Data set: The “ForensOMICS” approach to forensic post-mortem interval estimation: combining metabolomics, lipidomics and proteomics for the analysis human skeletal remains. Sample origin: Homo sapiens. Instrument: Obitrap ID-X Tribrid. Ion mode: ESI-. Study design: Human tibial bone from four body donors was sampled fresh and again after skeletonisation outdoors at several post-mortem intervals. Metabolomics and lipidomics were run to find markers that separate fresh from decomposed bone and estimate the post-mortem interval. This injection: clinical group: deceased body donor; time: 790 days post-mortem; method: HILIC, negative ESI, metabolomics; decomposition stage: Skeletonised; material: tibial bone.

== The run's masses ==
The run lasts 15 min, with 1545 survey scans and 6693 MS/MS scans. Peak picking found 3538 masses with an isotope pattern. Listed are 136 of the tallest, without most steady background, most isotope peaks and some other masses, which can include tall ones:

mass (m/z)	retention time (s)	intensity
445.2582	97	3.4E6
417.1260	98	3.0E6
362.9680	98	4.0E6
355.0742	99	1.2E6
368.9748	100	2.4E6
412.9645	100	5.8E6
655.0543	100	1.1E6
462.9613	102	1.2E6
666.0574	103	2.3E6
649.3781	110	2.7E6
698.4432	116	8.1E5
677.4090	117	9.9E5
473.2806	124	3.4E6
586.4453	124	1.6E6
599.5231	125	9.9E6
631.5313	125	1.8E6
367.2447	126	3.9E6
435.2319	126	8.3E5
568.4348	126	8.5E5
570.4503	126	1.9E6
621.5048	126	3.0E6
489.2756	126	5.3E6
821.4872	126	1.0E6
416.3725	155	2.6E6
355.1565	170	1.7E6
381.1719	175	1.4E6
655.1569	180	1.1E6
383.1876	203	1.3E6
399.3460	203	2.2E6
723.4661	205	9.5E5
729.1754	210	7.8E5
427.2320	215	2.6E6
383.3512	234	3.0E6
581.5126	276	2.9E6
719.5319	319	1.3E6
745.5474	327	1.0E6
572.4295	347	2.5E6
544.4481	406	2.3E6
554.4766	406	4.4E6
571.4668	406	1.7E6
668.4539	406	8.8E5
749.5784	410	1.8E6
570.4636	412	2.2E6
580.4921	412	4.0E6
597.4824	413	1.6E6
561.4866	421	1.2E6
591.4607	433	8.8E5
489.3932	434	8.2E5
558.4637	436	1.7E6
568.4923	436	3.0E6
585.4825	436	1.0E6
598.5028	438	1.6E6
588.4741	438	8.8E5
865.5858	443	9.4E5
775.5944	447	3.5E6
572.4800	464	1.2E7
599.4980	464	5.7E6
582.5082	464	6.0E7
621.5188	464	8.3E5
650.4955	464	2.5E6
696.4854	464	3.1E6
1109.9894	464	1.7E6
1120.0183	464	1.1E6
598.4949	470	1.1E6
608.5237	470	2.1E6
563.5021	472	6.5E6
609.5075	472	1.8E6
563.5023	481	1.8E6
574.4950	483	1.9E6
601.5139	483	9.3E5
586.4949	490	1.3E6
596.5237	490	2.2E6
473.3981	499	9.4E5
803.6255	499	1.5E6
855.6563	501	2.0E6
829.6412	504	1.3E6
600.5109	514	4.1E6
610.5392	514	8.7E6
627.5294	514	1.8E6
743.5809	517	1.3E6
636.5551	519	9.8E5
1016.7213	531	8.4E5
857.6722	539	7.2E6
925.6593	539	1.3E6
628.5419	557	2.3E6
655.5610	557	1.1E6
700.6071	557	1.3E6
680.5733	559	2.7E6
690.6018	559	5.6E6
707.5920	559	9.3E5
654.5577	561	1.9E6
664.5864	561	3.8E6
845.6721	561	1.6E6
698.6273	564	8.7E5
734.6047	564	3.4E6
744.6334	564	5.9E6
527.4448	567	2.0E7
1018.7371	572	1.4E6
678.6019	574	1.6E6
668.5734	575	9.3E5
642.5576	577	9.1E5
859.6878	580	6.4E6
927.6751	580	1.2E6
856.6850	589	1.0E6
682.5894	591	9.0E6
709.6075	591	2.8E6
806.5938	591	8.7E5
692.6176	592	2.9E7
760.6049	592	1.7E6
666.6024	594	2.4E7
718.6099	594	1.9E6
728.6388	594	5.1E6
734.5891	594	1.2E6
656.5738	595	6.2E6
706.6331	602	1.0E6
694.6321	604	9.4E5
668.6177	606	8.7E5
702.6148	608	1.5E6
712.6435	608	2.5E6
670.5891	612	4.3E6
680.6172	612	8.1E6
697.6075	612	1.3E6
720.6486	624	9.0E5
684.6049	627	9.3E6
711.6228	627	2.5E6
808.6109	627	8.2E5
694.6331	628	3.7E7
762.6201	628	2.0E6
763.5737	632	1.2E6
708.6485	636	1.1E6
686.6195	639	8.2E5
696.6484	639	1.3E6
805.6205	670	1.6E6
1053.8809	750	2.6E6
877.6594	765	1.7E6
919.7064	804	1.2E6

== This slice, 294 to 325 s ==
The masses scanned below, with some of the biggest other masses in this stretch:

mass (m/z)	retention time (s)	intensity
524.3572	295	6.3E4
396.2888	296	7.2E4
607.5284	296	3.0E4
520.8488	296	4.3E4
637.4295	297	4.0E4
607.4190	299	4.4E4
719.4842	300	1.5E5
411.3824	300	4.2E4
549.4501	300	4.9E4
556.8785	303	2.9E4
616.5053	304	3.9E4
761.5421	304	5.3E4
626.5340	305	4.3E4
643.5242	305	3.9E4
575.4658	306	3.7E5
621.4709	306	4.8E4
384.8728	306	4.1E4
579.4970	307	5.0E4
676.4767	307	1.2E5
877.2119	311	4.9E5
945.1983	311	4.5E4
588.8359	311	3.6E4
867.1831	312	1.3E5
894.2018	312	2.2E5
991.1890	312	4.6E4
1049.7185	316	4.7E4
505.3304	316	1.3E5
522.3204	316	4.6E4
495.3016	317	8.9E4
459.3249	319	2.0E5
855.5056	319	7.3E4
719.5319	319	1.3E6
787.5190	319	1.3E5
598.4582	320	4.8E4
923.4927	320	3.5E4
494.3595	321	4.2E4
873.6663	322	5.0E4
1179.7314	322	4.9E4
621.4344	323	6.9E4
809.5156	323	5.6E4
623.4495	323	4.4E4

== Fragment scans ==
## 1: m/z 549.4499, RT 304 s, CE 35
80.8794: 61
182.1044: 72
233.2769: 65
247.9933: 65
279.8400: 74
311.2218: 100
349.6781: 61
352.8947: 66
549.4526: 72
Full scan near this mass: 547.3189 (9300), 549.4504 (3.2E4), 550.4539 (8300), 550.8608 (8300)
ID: Composition C34H61O5-; not identified further. This scan alone may not settle the call. Much of the strong signal is not assigned to this ion.

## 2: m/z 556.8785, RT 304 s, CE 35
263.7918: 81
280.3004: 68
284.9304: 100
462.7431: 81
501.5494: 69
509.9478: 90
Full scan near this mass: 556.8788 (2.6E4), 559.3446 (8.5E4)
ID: Reads as inorganic or metal-containing ion.

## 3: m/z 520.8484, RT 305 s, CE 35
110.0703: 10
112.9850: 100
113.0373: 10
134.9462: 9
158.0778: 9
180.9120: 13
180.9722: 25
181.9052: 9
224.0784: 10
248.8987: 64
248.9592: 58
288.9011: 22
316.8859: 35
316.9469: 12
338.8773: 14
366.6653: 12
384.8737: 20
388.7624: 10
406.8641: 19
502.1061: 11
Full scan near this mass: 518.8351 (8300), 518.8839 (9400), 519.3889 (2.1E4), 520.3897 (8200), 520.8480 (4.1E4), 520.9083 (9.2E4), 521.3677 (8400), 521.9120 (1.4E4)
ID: Reads as inorganic or metal-containing ion. The spectrum may be mixed.

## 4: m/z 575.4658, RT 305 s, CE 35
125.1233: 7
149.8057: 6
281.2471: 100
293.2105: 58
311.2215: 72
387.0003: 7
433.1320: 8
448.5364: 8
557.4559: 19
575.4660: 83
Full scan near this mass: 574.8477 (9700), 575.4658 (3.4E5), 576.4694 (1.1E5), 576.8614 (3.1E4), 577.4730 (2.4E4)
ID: Ion formula probably C36H63O5-. Likely class: Fatty Acyls.
Peaks: 575.4660: C36H63O5- precursor | 557.4559: C36H61O4- | 311.2215: C18H31O4- | 293.2105: C18H29O3- | 281.2471: C18H33O2-

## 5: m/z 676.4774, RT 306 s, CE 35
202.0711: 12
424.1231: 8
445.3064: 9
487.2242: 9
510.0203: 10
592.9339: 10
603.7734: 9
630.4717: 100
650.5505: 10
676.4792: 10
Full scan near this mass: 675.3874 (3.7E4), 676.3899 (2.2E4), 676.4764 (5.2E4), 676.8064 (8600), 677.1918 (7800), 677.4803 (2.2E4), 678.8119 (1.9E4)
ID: Ion formula probably C39H66NO8-.
Peaks: 676.4792: C39H66NO8- precursor | 630.4717: C38H64NO6- | 202.0711: C8H12NO5-

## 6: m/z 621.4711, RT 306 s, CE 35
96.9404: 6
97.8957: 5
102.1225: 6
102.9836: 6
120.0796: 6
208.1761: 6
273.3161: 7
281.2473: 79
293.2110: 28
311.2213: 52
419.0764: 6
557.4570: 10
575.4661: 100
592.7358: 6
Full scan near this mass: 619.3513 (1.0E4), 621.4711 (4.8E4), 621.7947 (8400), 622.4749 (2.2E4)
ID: Ion formula probably C37H65O7-.
Peaks: 575.4661: C36H63O5- | 557.4570: C36H61O4- | 311.2213: C18H31O4- | 293.2110: C18H29O3- | 281.2473: C18H33O2-

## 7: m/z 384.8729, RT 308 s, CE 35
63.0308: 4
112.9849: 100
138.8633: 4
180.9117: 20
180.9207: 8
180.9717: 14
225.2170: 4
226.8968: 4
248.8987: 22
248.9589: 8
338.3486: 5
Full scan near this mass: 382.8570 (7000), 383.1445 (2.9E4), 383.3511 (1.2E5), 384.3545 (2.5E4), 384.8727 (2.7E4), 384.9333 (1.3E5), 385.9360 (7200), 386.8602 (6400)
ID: Reads as inorganic or metal-containing ion. The spectrum may be mixed.

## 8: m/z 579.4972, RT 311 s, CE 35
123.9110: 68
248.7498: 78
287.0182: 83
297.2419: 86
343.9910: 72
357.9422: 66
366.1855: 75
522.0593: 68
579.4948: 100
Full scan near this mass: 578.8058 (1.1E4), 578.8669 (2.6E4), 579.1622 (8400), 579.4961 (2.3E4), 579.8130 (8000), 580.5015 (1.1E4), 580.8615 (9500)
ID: Composition C36H67O5-; not identified further. This scan alone may not settle the call. Much of the strong signal is not assigned to this ion. The spectrum may be mixed.

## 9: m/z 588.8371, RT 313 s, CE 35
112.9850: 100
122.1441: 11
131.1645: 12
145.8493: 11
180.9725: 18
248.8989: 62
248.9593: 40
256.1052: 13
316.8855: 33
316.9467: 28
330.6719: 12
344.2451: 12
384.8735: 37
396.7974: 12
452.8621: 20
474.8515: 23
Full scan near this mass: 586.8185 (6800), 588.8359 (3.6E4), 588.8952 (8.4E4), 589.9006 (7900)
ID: Reads as inorganic or metal-containing ion. The spectrum may be mixed.

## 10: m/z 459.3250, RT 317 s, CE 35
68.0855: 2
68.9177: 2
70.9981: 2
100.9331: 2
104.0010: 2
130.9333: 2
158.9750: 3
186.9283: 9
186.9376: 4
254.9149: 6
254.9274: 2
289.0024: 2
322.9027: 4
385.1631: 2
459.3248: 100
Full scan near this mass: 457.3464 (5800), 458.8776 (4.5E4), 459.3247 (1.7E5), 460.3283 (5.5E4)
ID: Composition C32H43O2-; not identified further. This ion alone may not settle the call.

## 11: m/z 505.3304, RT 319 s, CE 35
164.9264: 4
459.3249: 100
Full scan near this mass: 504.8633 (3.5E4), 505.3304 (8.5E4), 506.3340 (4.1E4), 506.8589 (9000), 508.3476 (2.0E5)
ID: Ion formula probably C33H45O4-.
Peaks: 459.3249: C32H43O2-

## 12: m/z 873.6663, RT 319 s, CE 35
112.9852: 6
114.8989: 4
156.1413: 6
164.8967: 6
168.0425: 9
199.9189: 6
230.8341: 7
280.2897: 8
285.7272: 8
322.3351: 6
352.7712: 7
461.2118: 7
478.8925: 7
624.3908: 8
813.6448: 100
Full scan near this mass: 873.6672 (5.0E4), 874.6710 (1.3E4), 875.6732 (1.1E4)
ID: Probably SM 42:2;O3, C47H93N2O7P, as [M+HCOO]-. This scan alone may not settle the call.
Peaks: 813.6448: C46H90N2O7P- | 168.0425: C4H11NO4P-

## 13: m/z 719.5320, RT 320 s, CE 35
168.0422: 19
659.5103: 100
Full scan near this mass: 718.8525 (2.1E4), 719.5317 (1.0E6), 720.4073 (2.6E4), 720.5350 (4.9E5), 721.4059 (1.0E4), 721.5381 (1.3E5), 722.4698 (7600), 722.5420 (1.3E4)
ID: Ion formula probably C38H76N2O8P-.
Peaks: 659.5103: C36H72N2O6P- | 168.0422: C4H11NO4P-

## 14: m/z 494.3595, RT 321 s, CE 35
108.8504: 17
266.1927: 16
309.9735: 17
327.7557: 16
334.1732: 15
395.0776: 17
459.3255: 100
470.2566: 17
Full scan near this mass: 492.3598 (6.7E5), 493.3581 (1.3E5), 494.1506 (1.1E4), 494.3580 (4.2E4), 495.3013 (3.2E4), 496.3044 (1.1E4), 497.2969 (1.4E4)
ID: Formula candidates: C25H53NO6P-, score 0.13.

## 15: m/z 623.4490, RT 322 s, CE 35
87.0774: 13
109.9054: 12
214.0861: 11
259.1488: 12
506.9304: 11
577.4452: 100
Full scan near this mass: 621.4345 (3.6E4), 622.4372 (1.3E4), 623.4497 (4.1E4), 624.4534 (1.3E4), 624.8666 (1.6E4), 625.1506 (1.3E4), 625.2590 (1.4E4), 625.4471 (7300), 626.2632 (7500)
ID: Ion formula probably C36H63O8-. This ion alone may not settle the call.
Peaks: 577.4452: C35H61O6- | 259.1488: C20H19-

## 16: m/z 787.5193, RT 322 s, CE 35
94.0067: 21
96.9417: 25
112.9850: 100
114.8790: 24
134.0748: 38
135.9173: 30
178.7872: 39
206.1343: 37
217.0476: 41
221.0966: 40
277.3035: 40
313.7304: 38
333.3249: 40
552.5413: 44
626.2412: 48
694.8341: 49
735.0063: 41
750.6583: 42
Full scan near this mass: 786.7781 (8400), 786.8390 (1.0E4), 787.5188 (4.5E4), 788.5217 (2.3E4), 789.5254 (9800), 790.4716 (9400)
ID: Ion formula probably C39H77N2NaO10P-. This ion alone may not settle the call. Much of the strong signal is not assigned to this ion.

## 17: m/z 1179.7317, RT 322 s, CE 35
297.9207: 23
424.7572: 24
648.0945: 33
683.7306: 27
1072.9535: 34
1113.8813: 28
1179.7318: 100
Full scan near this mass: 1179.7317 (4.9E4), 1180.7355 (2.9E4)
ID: Ion formula probably C59H107N2O21-. This scan alone may not settle the call. Much of the strong signal is not assigned to this ion.

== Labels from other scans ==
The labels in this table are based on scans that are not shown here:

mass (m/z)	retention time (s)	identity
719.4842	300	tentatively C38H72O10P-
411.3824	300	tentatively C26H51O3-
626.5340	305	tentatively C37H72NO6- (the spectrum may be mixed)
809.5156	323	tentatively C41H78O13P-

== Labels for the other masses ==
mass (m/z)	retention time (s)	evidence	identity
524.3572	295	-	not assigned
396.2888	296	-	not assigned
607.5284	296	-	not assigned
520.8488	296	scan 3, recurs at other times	probably an inorganic or metal-containing ion (perhaps background, or a peak's tail)
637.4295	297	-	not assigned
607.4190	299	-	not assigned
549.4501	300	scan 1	probably C34H61O5- (the spectrum may be mixed)
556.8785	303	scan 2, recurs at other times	probably an inorganic or metal-containing ion (perhaps background, or a peak's tail)
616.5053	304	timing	probably [M+Cl]- of the molecule that gives 626.5340 (tentatively C36H71NO4)
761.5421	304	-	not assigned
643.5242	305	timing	probably [M+NO3]- of the molecule that gives 626.5340 (tentatively C36H71NO4)
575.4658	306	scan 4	tentatively C36H63O5-
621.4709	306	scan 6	tentatively C37H65O7-
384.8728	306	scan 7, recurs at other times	probably an inorganic or metal-containing ion (perhaps background, or a peak's tail)
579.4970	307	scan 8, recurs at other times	probably C36H67O5- (the spectrum may be mixed) (perhaps background, or a peak's tail)
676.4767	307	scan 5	tentatively C39H66NO8-
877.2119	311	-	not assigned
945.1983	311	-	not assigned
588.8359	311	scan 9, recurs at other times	probably an inorganic or metal-containing ion (perhaps background, or a peak's tail)
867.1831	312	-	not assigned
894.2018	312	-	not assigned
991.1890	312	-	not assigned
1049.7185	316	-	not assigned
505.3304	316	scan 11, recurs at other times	tentatively C33H45O4- (perhaps background, or a peak's tail)
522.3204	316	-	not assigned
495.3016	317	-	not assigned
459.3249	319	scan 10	probably C32H43O2-
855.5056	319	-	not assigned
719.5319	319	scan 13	tentatively C38H76N2O8P-
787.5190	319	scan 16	tentatively C39H77N2NaO10P- (the spectrum may be mixed)
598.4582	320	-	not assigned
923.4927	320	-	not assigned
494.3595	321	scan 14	not assigned
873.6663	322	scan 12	likely SM 42:2;O3, C47H93N2O7P [M+HCOO]-
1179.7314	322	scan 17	tentatively C59H107N2O21- (the spectrum may be mixed)
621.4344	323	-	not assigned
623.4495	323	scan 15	tentatively C36H63O8-

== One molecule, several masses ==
- At 305 s, 3 masses probably come from one molecule, C36H71NO4: 626.5340 [M+HCOO]-, 616.5053 [M+Cl]- and 643.5242 [M+NO3]-.